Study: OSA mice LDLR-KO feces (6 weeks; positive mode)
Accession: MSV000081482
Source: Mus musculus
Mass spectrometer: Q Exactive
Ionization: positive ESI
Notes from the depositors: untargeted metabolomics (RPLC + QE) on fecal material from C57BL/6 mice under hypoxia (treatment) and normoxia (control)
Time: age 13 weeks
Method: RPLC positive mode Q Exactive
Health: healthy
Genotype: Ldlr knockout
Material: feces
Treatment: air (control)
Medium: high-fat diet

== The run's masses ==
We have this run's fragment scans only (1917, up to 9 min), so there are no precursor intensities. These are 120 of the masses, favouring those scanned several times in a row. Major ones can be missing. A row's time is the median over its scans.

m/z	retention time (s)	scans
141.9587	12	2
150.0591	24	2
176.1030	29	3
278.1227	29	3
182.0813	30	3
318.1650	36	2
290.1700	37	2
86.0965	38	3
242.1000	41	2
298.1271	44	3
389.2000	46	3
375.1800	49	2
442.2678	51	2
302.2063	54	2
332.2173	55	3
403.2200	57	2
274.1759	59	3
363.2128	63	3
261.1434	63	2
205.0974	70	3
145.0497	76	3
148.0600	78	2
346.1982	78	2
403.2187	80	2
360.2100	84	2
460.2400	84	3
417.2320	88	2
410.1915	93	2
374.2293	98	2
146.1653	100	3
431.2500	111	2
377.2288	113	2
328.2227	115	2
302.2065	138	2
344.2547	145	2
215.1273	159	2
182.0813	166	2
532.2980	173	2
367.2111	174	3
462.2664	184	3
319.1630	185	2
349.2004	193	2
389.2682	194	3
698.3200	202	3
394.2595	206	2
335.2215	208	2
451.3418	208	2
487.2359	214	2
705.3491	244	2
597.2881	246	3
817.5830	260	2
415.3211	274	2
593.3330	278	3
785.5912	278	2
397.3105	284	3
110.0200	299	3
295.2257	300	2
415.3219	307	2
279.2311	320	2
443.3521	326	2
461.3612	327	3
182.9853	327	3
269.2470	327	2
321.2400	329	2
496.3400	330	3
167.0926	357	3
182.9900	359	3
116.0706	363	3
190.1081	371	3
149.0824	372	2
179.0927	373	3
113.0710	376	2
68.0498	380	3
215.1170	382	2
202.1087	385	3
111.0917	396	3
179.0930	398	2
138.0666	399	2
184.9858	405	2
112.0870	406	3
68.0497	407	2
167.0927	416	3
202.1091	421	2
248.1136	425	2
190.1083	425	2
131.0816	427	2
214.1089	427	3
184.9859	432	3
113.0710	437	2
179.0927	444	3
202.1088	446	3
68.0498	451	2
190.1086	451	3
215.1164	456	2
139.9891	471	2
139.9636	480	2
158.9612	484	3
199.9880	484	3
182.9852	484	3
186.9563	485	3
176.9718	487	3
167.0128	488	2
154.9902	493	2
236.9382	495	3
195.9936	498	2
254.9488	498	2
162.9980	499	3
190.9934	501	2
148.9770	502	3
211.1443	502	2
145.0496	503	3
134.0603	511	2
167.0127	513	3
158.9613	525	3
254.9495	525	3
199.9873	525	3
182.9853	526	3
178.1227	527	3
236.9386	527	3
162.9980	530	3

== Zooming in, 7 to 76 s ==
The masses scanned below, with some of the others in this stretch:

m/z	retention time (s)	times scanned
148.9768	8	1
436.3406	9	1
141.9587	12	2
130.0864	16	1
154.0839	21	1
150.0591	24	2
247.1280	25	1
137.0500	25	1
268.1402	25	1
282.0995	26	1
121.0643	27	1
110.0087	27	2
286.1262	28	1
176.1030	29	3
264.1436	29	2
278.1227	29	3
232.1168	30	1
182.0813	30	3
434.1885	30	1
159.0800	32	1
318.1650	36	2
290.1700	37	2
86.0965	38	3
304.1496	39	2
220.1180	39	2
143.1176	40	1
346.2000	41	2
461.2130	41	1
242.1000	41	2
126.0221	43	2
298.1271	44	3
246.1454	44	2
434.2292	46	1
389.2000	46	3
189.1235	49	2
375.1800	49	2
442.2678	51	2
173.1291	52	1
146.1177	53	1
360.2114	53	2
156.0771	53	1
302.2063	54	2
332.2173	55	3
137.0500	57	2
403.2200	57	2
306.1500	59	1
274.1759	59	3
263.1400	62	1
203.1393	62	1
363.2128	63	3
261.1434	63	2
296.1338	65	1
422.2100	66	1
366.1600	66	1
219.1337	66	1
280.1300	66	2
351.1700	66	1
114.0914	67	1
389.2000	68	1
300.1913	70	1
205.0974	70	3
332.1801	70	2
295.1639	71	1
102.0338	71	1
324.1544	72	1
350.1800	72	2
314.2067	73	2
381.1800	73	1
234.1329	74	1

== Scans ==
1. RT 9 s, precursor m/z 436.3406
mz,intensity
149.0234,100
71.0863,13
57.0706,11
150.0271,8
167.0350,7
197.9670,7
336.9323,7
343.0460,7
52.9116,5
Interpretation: Likely formula C26H42O4 ([M+NH4]+, ion C26H46NO4+). Likely class: Benzene and substituted derivatives.
Possible structures for C26H42O4 [M+NH4]+ (probability):
- Dinonyl phthalate, CCCCCCCCCOC(=O)c1ccccc1C(=O)OCCCCCCCCC, p=0.11
- Octyl decyl phthalate, CCCCCCCCCCOC(=O)c1ccccc1C(=O)OCCCCCCCC, p=0.05
- 1-O-heptyl 2-O-undecyl benzene-1,2-dicarboxylate, CCCCCCCCCCCOC(=O)c1ccccc1C(=O)OCCCCCCC, p=0.04
- bis(2-ethylheptyl) benzene-1,2-dicarboxylate, CCCCCC(CC)COC(=O)c1ccccc1C(=O)OCC(CC)CCCCC, p=0.03
- something else, p=0.77
Assigned peaks:
- 167.0350 C8H7O4+
- 149.0234 C8H5O3+
- 71.0863 C5H11+
- 57.0706 C4H9+

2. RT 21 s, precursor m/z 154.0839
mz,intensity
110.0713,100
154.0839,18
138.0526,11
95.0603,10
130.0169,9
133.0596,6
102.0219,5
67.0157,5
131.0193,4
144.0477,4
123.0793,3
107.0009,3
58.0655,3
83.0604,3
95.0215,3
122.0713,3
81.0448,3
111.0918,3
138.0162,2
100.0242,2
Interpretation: Likely formula C6H13NO2 ([M+Na]+, ion C6H13NNaO2+). Another ion of the same compound would help confirm this.
Assigned peaks:
- 154.0839 C6H13NNaO2+ (precursor)
- 138.0526 C5H9NNaO2+ (loss of CH4)
- 67.0157 C2H4NaO+ (loss of C4H9NO)

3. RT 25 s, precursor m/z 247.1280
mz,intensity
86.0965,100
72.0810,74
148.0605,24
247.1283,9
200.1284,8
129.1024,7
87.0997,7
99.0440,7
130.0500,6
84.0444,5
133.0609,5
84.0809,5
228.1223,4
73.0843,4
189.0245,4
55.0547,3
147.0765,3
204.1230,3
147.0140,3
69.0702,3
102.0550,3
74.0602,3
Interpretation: Level 3: related to the [M+H]+ ion of Leu-Glu, CC(C)CC(N)C(=O)NC(CCC(=O)O)C(=O)O, with -CH2 (-14.0157 Da). Formula C10H18N2O5, [M+H]+. The scaffold is a hypothesis.
Assigned peaks:
- 247.1283 C10H19N2O5+ (precursor)
- 148.0605 C5H10NO4+ (loss of C5H9NO)
- 147.0765 C5H11N2O3+
- 133.0609 C4H9N2O3+
- 130.0500 C5H8NO3+
- 129.1024 C6H13N2O+
- 102.0550 C4H8NO2+
- 86.0965 C5H12N+
- 84.0809 C5H10N+
- 84.0444 C4H6NO+
- 72.0810 C4H10N+
- 69.0702 C5H9+
- 55.0547 C4H7+

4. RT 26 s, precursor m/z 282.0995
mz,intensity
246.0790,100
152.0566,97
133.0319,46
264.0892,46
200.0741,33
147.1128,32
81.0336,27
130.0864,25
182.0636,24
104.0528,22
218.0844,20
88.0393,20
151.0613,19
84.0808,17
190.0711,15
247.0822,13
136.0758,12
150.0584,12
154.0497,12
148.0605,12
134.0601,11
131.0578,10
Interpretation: Likely formula C10H19NO6S ([M+H]+, ion C10H20NO6S+).
Possible structures for C10H19NO6S [M+H]+ (probability):
- CSCCC(NC(=O)C(O)CC(O)CO)C(=O)O (in silico), p=0.08
- CSCCC(NCC(=O)C(O)C(O)CO)C(=O)O, p=0.05
- something else, p=0.87
Assigned peaks:
- 264.0892 C10H18NO5S+ (loss of H2O)
- 246.0790 C10H16NO4S+ (loss of 2 H2O)
- 218.0844 C9H16NO3S+ (loss of CH2O2 + H2O)
- 200.0741 C9H14NO2S+
- 190.0711 C7H12NO5+ (loss of C3H8OS)
- 182.0636 C9H12NOS+
- 154.0497 C7H8NO3+
- 151.0613 C5H11O5+
- 150.0584 C5H12NO2S+
- 148.0605 C5H10NO4+
- 136.0758 C8H10NO+
- 134.0601 C8H8NO+
- 133.0319 C5H9O2S+
- 130.0864 C6H12NO2+
- 104.0528 C4H10NS+
- 88.0393 C3H6NO2+
- 84.0808 C5H10N+
- 81.0336 C5H5O+

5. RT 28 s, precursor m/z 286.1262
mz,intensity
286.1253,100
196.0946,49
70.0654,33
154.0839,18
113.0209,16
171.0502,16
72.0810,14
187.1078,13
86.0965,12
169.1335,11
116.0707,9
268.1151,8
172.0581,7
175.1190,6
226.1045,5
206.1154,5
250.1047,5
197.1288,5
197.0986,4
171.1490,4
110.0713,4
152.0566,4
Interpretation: Composition C11H21NNaO6+; not identified further. Likely class: Carboxylic acids and derivatives.
Assigned peaks:
- 286.1253 C11H21NNaO6+ (precursor)
- 268.1151 C11H19NNaO5+ (loss of H2O)
- 226.1045 C9H17NNaO4+ (loss of C2H4O2)
- 206.1154 C10H17NNaO2+ (loss of CH4O4)
- 196.0946 C8H15NNaO3+ (loss of C3H6O3)
- 172.0581 C5H11NNaO4+
- 154.0839 C6H13NNaO2+
- 116.0707 C5H10NO2+
- 113.0209 C3H6NaO3+
- 86.0965 C5H12N+
- 72.0810 C4H10N+
- 70.0654 C4H8N+

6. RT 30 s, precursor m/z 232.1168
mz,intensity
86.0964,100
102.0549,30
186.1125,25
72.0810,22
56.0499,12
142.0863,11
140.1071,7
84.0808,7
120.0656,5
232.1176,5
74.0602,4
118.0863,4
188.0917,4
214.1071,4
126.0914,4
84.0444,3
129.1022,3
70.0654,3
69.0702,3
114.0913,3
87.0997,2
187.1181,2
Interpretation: Likely formula C10H17NO5 ([M+H]+, ion C10H18NO5+). Likely class: Carboxylic acids and derivatives.
Possible structures for C10H17NO5 [M+H]+ (probability):
- CCC(C)C(=O)C(=O)NC(C(=O)O)C(C)O (in silico), p=0.09
- CC(C)CC(=O)C(=O)NC(C(=O)O)C(C)O (in silico), p=0.03
- something else, p=0.88
Assigned peaks:
- 232.1176 C10H18NO5+ (precursor)
- 186.1125 C9H16NO3+ (loss of CH2O2)
- 142.0863 C7H12NO2+ (loss of C3H6O3)
- 140.1071 C8H14NO+ (loss of C2H4O4)
- 120.0656 C4H10NO3+
- 118.0863 C5H12NO2+
- 102.0549 C4H8NO2+
- 86.0964 C5H12N+
- 84.0808 C5H10N+
- 74.0602 C3H8NO+
- 72.0810 C4H10N+
- 56.0499 C3H6N+

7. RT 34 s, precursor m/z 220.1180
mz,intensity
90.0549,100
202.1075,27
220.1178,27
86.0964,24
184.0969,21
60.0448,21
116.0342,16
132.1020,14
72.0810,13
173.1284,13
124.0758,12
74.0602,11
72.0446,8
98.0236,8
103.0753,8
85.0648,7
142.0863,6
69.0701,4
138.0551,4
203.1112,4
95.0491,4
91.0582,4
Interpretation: Tentative: pantothenic acid (C9H17NO5, [M+H]+), CC(C)(CO)C(O)C(=O)NCCC(=O)O, or a close isomer. Compound class: Organic oxygen compounds > Organooxygen compounds.
Assigned peaks:
- 220.1178 C9H18NO5+ (precursor)
- 202.1075 C9H16NO4+ (loss of H2O)
- 184.0969 C9H14NO3+ (loss of 2 H2O)
- 142.0863 C7H12NO2+ (loss of C2H6O3)
- 124.0758 C7H10NO+
- 116.0342 C4H6NO3+
- 103.0753 C5H11O2+
- 98.0236 C4H4NO2+
- 95.0491 C6H7O+
- 90.0549 C3H8NO2+
- 86.0964 C5H12N+
- 85.0648 C5H9O+
- 72.0446 C3H6NO+
- 69.0701 C5H9+

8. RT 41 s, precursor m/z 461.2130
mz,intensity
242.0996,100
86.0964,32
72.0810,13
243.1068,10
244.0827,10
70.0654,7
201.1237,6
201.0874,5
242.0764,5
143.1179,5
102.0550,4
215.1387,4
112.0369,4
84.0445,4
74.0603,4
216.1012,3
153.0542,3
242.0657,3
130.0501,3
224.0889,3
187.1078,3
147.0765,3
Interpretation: Comes out with scan 7, and the two masses fit one molecule, C9H17NO5, as [M+H]+ there and [2M+Na]+ here. That would make the ion C18H34N2NaO10+.
Assigned peaks:
- 244.0827 C10H14NO6+
- 243.1068 C8H19O8+
- 242.0996 C9H17NNaO5+
- 215.1387 C10H19N2O3+
- 143.1179 C7H15N2O+
- 112.0369 C3H7NNaO2+
- 102.0550 C4H8NO2+
- 86.0964 C5H12N+
- 72.0810 C4H10N+
- 70.0654 C4H8N+

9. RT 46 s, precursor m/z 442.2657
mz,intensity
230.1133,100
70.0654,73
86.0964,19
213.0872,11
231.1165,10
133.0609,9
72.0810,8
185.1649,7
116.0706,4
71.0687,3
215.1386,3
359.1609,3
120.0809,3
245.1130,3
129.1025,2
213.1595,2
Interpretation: Likely formula C20H35N5O6 ([M+H]+, ion C20H36N5O6+).
Possible structures for C20H35N5O6 [M+H]+ (probability):
- CC(C)CC(N)C(=O)NC(C(=O)N1CCCC1C(=O)NC(CC(N)=O)C(=O)O)C(C)C (in silico), p=0.07
- CCC(C)C(N)C(=O)NC(C(=O)N1CCCC1C(=O)NC(CC(N)=O)C(=O)O)C(C)C (in silico), p=0.04
- something else, p=0.89
Assigned peaks:
- 230.1133 C9H16N3O4+
- 213.0872 C9H13N2O4+
- 185.1649 C10H21N2O+
- 133.0609 C4H9N2O3+
- 86.0964 C5H12N+
- 72.0810 C4H10N+
- 70.0654 C4H8N+

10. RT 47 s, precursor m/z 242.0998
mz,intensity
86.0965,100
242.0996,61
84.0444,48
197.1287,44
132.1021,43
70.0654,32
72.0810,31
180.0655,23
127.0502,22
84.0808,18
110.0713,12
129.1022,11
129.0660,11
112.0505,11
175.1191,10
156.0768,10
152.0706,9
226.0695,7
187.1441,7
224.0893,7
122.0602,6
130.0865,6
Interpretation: This mass peaks at the same time as that of scan 7, and the two masses fit one molecule, C9H17NO5, as [M+H]+ there and [M+Na]+ here. So this ion is probably C9H17NNaO5+.
Possible structures for C9H17NO5 [M+Na]+ (probability):
- pantothenic acid, CC(C)(CO)C(O)C(=O)NCCC(=O)O, p=0.17
- something else, p=0.83
Assigned peaks:
- 242.0996 C9H17NNaO5+ (precursor)
- 226.0695 C8H13NNaO5+ (loss of CH4)
- 224.0893 C9H15NNaO4+ (loss of H2O)
- 152.0706 C8H10NO2+
- 132.1021 C6H14NO2+
- 130.0865 C6H12NO2+
- 122.0602 C7H8NO+
- 86.0965 C5H12N+
- 84.0808 C5H10N+
- 84.0444 C4H6NO+
- 72.0810 C4H10N+
- 70.0654 C4H8N+

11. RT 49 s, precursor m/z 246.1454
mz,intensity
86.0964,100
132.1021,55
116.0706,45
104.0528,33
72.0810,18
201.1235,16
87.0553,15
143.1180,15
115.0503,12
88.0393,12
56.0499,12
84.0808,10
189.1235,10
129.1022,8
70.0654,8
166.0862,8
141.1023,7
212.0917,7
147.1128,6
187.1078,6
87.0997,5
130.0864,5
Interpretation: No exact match. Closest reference: aspartylleucine, CC(C)CC(NC(=O)C(N)CC(=O)O)C(=O)O ([M+H]+ 247.1288), shifted by -0.9840 (+HN -O). Ion C10H20N3O4+, neutral C10H19N3O4. Most simply O replaced by NH (such as acid to amide), position undetermined. The formula is firmer than the structure.
Assigned peaks:
- 201.1235 C9H17N2O3+ (loss of CH3NO)
- 189.1235 C8H17N2O3+ (loss of C2H3NO)
- 187.1078 C8H15N2O3+ (loss of C2H5NO)
- 166.0862 C9H12NO2+
- 143.1180 C7H15N2O+
- 141.1023 C7H13N2O+
- 132.1021 C6H14NO2+
- 129.1022 C6H13N2O+
- 116.0706 C5H10NO2+
- 115.0503 C4H7N2O2+
- 88.0393 C3H6NO2+
- 87.0553 C3H7N2O+
- 86.0964 C5H12N+
- 84.0808 C5H10N+
- 72.0810 C4H10N+
- 70.0654 C4H8N+
- 56.0499 C3H6N+

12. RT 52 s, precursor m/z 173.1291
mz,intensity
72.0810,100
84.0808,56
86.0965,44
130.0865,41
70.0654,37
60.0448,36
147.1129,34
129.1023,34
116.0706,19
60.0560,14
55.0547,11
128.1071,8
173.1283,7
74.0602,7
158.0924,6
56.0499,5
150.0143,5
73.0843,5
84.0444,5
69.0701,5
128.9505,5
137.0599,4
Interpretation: Likely formula C8H16N2O2 ([M+H]+, ion C8H17N2O2+).
Assigned peaks:
- 173.1283 C8H17N2O2+ (precursor)
- 147.1129 C6H15N2O2+ (loss of C2H2)
- 130.0865 C6H12NO2+ (loss of C2H5N)
- 129.1023 C6H13N2O+ (loss of C2H4O)
- 128.1071 C7H14NO+ (loss of CH3NO)
- 116.0706 C5H10NO2+ (loss of C3H7N)
- 86.0965 C5H12N+ (loss of C3H5NO2)
- 84.0808 C5H10N+ (loss of C3H7NO2)
- 84.0444 C4H6NO+ (loss of C4H11NO)
- 74.0602 C3H8NO+ (loss of C5H9NO)
- 72.0810 C4H10N+
- 70.0654 C4H8N+
- 69.0701 C5H9+
- 60.0448 C2H6NO+
- 56.0499 C3H6N+
- 55.0547 C4H7+

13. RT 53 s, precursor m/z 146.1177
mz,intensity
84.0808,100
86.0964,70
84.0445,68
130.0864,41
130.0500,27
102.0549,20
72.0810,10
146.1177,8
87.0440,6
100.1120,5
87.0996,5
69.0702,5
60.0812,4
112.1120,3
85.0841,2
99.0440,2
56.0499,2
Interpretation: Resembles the [M+H]+ spectrum of a known compound (CC(O)CNC(C)C(=O)O, m/z 148.0968); the precursor differs by +CH2 -O. Likely C7H15NO2, observed as [M+H]+. The formula is firmer than the structure.
Assigned peaks:
- 146.1177 C7H16NO2+ (precursor)
- 130.0864 C6H12NO2+ (loss of CH4)
- 102.0549 C4H8NO2+ (loss of C3H8)
- 100.1120 C6H14N+ (loss of CH2O2)
- 86.0964 C5H12N+ (loss of C2H4O2)
- 84.0808 C5H10N+ (loss of C2H6O2)
- 84.0445 C4H6NO+
- 72.0810 C4H10N+ (loss of C3H6O2)

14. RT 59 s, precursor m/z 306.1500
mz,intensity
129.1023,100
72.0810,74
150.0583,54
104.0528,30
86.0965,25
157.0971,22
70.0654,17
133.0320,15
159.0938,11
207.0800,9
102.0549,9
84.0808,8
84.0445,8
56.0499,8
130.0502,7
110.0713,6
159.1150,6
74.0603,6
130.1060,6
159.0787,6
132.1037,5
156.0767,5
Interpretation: Likely formula C12H23N3O4S ([M+H]+, ion C12H24N3O4S+). Likely class: Carboxylic acids and derivatives.
Possible structures for C12H23N3O4S [M+H]+ (probability):
- Val-Gly-Met, CSCCC(NC(=O)CNC(=O)C(N)C(C)C)C(=O)O, p=0.23
- Gly-Val-Met, CSCCC(NC(=O)C(NC(=O)CN)C(C)C)C(=O)O, p=0.10
- something else, p=0.67
Assigned peaks:
- 207.0800 C7H15N2O3S+ (loss of C5H9NO)
- 157.0971 C7H13N2O2+
- 156.0767 C6H10N3O2+
- 150.0583 C5H12NO2S+
- 133.0320 C5H9O2S+
- 130.0502 C5H8NO3+
- 129.1023 C6H13N2O+
- 110.0713 C5H8N3+
- 104.0528 C4H10NS+
- 102.0549 C4H8NO2+
- 86.0965 C5H12N+
- 84.0808 C5H10N+
- 84.0445 C4H6NO+
- 74.0603 C3H8NO+
- 72.0810 C4H10N+
- 70.0654 C4H8N+
- 56.0499 C3H6N+

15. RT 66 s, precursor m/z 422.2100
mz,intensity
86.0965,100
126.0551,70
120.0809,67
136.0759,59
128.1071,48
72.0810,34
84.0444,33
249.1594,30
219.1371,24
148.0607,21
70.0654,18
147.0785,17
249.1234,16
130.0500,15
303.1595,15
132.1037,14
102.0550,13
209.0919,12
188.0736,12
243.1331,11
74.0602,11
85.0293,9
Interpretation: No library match. Tentative formulas, best first: C21H32N3O4S+, score 0.13. Fragments with one fitting formula: 130.0500 C5H8NO3+, 120.0809 C8H10N+, 102.0550 C4H8NO2+, 86.0965 C5H12N+, 85.0293 C4H5O2+, 84.0444 C4H6NO+, 74.0602 C3H8NO+, 72.0810 C4H10N+, 70.0654 C4H8N+. Possible markers: 120.0809 (phenylalanine immonium), 86.0965 (leucine or isoleucine immonium), 84.0444 (glutamate or glutamine fragment).

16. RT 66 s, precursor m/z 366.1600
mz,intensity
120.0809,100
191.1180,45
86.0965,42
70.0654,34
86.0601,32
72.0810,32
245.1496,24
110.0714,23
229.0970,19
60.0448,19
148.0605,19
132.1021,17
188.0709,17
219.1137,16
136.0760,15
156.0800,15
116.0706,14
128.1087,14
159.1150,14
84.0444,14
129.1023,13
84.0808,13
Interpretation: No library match. No formula scored well. Fragments with one fitting formula: 120.0809 C8H10N+, 116.0706 C5H10NO2+, 86.0965 C5H12N+, 86.0601 C4H8NO+, 84.0808 C5H10N+, 84.0444 C4H6NO+, 72.0810 C4H10N+, 70.0654 C4H8N+, 60.0448 C2H6NO+. Possible markers: 120.0809 (phenylalanine immonium), 86.0965 (leucine or isoleucine immonium), 70.0654 (proline immonium).

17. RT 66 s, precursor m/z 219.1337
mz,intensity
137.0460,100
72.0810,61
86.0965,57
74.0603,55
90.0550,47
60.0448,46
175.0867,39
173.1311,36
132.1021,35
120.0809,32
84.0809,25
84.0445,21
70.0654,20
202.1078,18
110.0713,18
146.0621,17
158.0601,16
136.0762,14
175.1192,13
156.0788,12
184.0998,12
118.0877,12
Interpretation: Likely formula C9H18N2O4 ([M+H]+, ion C9H19N2O4+). Likely class: Carboxylic acids and derivatives.
Assigned peaks:
- 202.1078 C9H16NO4+ (loss of NH3)
- 136.0762 C8H10NO+
- 132.1021 C6H14NO2+ (loss of C3H5NO2)
- 120.0809 C8H10N+
- 90.0550 C3H8NO2+
- 86.0965 C5H12N+
- 84.0809 C5H10N+
- 84.0445 C4H6NO+
- 74.0603 C3H8NO+
- 72.0810 C4H10N+
- 70.0654 C4H8N+
- 60.0448 C2H6NO+

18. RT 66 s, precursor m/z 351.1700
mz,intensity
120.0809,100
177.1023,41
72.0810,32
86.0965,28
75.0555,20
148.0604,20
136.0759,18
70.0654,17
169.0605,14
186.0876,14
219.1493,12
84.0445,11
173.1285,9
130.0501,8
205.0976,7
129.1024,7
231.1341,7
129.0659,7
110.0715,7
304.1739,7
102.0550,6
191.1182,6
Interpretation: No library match. No formula scored well. Fragments with one fitting formula: 169.0605 C7H9N2O3+, 130.0501 C5H8NO3+, 120.0809 C8H10N+, 102.0550 C4H8NO2+, 86.0965 C5H12N+, 84.0445 C4H6NO+, 75.0555 C2H7N2O+, 72.0810 C4H10N+, 70.0654 C4H8N+. Possible markers: 120.0809 (phenylalanine immonium), 86.0965 (leucine or isoleucine immonium), 70.0654 (proline immonium).

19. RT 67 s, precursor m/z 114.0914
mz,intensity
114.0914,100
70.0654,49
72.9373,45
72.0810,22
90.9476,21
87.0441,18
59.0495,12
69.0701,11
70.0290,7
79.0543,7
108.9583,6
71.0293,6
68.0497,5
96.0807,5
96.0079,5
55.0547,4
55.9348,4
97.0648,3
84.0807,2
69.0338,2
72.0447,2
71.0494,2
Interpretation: Composition C6H12NO+; not identified further.
Possible structures for C6H13NO2 [M+H-H2O]+ (probability):
- Aminocaproic acid, NCCCCCC(=O)O, p=0.13
- 5-amino-3-methylpentanoic acid, CC(CCN)CC(=O)O, p=0.04
- something else, p=0.83
Assigned peaks:
- 114.0914 C6H12NO+ (precursor)
- 97.0648 C6H9O+ (loss of NH3)
- 96.0807 C6H10N+ (loss of H2O)
- 84.0807 C5H10N+ (loss of CH2O)
- 79.0543 C6H7+ (loss of H2O + NH3)
- 72.0810 C4H10N+ (loss of C2H2O)
- 70.0654 C4H8N+ (loss of C2H4O)
- 70.0290 C3H4NO+ (loss of C3H8)
- 69.0701 C5H9+ (loss of CH3NO)
- 69.0338 C4H5O+ (loss of C2H7N)
- 68.0497 C4H6N+ (loss of C2H6O)
- 59.0495 C3H7O+ (loss of C3H5N)
- 55.0547 C4H7+ (loss of C2H5NO)

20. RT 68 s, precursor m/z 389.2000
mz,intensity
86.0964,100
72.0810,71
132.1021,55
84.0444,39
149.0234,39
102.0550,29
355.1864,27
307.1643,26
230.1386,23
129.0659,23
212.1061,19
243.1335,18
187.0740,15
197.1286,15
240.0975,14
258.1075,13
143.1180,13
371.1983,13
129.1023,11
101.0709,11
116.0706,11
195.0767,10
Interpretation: Best ion formula, uncertain: C16H29N4O7+. This scan alone may not settle the call.
Assigned peaks:
- 258.1075 C10H16N3O5+
- 243.1335 C11H19N2O4+
- 240.0975 C10H14N3O4+
- 230.1386 C11H20NO4+
- 212.1061 C14H14NO+
- 197.1286 C10H17N2O2+
- 195.0767 C9H11N2O3+
- 187.0740 C10H9N3O+•
- 149.0234 C8H5O3+
- 143.1180 C7H15N2O+
- 132.1021 C6H14NO2+
- 129.1023 C6H13N2O+
- 129.0659 C5H9N2O2+
- 116.0706 C5H10NO2+
- 102.0550 C4H8NO2+
- 101.0709 C4H9N2O+
- 86.0964 C5H12N+
- 84.0444 C4H6NO+
- 72.0810 C4H10N+

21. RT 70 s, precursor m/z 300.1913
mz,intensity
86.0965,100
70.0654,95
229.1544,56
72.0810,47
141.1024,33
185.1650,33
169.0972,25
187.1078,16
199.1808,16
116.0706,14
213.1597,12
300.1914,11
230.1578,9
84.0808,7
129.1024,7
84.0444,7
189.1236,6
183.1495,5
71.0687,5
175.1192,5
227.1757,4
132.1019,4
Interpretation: Tentatively Ala-Pro-Ile, CCC(C)C(NC(=O)C1CCCN1C(=O)C(C)N)C(=O)O or a related isomer (C14H25N3O4, [M+H]+). Likely class: Carboxylic acids and derivatives.
Possible structures for C14H25N3O4 [M+H]+ (probability):
- Ala-Pro-Ile, CCC(C)C(NC(=O)C1CCCN1C(=O)C(C)N)C(=O)O, p=0.11
- Ala-Pro-Leu, CC(C)CC(NC(=O)C1CCCN1C(=O)C(C)N)C(=O)O, p=0.05
- something else, p=0.84
Assigned peaks:
- 300.1914 C14H26N3O4+ (precursor)
- 229.1544 C11H21N2O3+ (loss of C3H5NO)
- 227.1757 C12H23N2O2+ (loss of C2H3NO2)
- 213.1597 C11H21N2O2+ (loss of C3H5NO2)
- 199.1808 C11H23N2O+
- 189.1236 C8H17N2O3+
- 187.1078 C8H15N2O3+
- 185.1650 C10H21N2O+
- 183.1495 C10H19N2O+
- 169.0972 C8H13N2O2+
- 141.1024 C7H13N2O+
- 129.1024 C6H13N2O+
- 116.0706 C5H10NO2+
- 86.0965 C5H12N+
- 84.0808 C5H10N+
- 84.0444 C4H6NO+
- 72.0810 C4H10N+
- 70.0654 C4H8N+

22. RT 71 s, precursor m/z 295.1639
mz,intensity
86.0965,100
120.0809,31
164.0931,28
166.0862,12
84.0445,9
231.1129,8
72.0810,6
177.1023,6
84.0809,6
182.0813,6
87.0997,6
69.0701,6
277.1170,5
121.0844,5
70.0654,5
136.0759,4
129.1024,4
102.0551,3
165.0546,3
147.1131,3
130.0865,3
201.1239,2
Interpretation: Likely formula C15H22N2O4 ([M+H]+, ion C15H23N2O4+). Likely class: Carboxylic acids and derivatives.
Possible structures for C15H22N2O4 [M+H]+ (probability):
- Ile-Tyr, CCC(C)C(N)C(=O)NC(Cc1ccc(O)cc1)C(=O)O, p=0.27
- H-Leu-Tyr-OH, CC(C)CC(N)C(=O)NC(Cc1ccc(O)cc1)C(=O)O, p=0.11
- something else, p=0.62
Assigned peaks:
- 231.1129 C13H15N2O2+
- 182.0813 C9H12NO3+
- 177.1023 C10H13N2O+
- 166.0862 C9H12NO2+
- 136.0759 C8H10NO+
- 129.1024 C6H13N2O+
- 120.0809 C8H10N+
- 86.0965 C5H12N+
- 84.0809 C5H10N+
- 84.0445 C4H6NO+
- 72.0810 C4H10N+
- 70.0654 C4H8N+
- 69.0701 C5H9+

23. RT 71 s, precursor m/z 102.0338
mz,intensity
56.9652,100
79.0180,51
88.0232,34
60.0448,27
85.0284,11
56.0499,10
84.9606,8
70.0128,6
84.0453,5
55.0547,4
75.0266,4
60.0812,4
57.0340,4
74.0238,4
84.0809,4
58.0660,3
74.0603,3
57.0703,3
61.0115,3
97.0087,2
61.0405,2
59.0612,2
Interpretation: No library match. No formula scored well.

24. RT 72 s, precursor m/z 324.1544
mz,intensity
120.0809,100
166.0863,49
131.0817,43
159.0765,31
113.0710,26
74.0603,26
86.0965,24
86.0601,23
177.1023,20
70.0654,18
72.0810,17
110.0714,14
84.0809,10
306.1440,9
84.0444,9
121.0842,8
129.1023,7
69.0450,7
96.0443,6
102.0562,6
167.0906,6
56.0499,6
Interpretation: Tentatively Gly-Thr-Phe, CC(O)C(NC(=O)CN)C(=O)NC(Cc1ccccc1)C(=O)O or a related isomer (C15H21N3O5, [M+H]+). Likely class: Carboxylic acids and derivatives.
Assigned peaks:
- 306.1440 C15H20N3O4+ (loss of H2O)
- 177.1023 C10H13N2O+
- 166.0863 C9H12NO2+
- 159.0765 C6H11N2O3+
- 131.0817 C5H11N2O2+
- 129.1023 C6H13N2O+
- 120.0809 C8H10N+
- 113.0710 C5H9N2O+
- 110.0714 C5H8N3+
- 96.0443 C5H6NO+
- 86.0965 C5H12N+
- 86.0601 C4H8NO+
- 84.0809 C5H10N+
- 84.0444 C4H6NO+
- 74.0603 C3H8NO+
- 72.0810 C4H10N+
- 70.0654 C4H8N+
- 69.0450 C3H5N2+
- 56.0499 C3H6N+

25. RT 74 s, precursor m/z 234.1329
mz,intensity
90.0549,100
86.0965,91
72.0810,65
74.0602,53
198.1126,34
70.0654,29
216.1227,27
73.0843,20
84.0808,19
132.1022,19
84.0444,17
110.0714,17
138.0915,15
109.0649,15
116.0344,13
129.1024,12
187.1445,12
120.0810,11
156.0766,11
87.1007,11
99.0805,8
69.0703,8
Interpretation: Likely formula C10H19NO5 ([M+H]+, ion C10H20NO5+). Likely class: Carboxylic acids and derivatives.
Assigned peaks:
- 216.1227 C10H18NO4+ (loss of H2O)
- 198.1126 C10H16NO3+ (loss of 2 H2O)
- 138.0915 C8H12NO+
- 132.1022 C6H14NO2+
- 120.0810 C8H10N+
- 116.0344 C4H6NO3+
- 109.0649 C7H9O+
- 99.0805 C6H11O+
- 90.0549 C3H8NO2+
- 86.0965 C5H12N+
- 84.0808 C5H10N+
- 84.0444 C4H6NO+
- 74.0602 C3H8NO+
- 72.0810 C4H10N+
- 70.0654 C4H8N+
- 69.0703 C5H9+

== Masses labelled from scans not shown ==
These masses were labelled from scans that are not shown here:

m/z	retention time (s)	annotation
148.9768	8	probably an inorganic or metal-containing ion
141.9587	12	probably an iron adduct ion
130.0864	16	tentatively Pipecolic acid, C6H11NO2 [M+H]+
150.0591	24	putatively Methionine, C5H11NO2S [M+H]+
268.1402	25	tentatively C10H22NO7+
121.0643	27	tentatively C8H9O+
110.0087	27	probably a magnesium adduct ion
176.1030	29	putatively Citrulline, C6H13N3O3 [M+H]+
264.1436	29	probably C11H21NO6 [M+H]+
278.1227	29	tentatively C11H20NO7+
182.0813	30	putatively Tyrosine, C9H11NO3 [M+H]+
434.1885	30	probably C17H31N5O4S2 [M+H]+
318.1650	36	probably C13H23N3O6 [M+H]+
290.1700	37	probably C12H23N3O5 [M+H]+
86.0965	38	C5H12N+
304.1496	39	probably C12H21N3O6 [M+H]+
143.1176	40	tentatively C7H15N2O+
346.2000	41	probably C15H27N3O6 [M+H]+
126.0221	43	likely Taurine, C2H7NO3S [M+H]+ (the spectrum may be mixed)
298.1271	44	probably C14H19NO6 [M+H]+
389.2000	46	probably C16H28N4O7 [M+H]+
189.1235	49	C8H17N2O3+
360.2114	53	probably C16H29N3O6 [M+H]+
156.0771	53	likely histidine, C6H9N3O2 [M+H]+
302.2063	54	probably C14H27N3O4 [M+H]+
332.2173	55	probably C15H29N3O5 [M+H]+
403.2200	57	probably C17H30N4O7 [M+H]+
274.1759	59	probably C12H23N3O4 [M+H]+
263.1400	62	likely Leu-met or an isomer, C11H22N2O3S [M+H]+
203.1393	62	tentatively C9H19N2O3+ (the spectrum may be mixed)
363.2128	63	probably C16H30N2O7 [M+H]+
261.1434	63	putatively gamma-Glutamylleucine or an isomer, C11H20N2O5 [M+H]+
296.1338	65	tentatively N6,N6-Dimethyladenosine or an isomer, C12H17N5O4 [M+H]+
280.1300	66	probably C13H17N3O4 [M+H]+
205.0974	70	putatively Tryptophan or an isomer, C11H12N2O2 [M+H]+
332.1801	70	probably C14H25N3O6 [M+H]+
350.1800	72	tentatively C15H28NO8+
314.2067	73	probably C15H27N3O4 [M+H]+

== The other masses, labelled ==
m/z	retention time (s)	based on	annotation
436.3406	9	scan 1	probably C26H42O4 [M+NH4]+
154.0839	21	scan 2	probably C6H13NO2 [M+Na]+
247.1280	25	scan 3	probably C10H18N2O5 [M+H]+
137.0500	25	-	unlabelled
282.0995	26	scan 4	probably C10H19NO6S [M+H]+
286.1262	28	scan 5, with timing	probably [M+Na]+ of the molecule that gives 264.1436 (C11H21NO6)
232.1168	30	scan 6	probably C10H17NO5 [M+H]+
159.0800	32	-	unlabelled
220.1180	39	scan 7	tentatively pantothenic acid or an isomer, C9H17NO5 [M+H]+
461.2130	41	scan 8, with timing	probably [2M+Na]+ of the molecule that gives 220.1180 (tentatively pantothenic acid or an isomer)
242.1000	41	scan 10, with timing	probably [M+Na]+ of the molecule that gives 220.1180 (tentatively pantothenic acid or an isomer)
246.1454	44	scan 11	probably C10H19N3O4 [M+H]+
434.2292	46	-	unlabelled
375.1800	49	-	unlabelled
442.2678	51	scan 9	probably C20H35N5O6 [M+H]+
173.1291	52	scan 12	probably C8H16N2O2 [M+H]+
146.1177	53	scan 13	probably C7H15NO2 [M+H]+
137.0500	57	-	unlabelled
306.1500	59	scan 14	probably C12H23N3O4S [M+H]+
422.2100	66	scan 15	unlabelled
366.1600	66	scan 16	unlabelled
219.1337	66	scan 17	probably C9H18N2O4 [M+H]+
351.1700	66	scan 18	unlabelled
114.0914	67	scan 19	C6H12NO+
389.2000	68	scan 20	tentatively C16H29N4O7+
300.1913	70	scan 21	tentatively Ala-Pro-Ile or an isomer, C14H25N3O4 [M+H]+
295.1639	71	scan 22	probably C15H22N2O4 [M+H]+
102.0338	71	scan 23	unlabelled
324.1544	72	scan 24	tentatively Gly-Thr-Phe or an isomer, C15H21N3O5 [M+H]+
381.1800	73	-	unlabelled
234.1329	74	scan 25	probably C10H19NO5 [M+H]+

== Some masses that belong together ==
- At 29 s, 2 masses probably come from one molecule, C11H21NO6: 264.1436 [M+H]+ and 286.1262 [M+Na]+.
- At 39 s, 3 masses probably come from one molecule, tentatively pantothenic acid or an isomer (C9H17NO5): 220.1180 [M+H]+, 242.1000 [M+Na]+ and 461.2130 [2M+Na]+.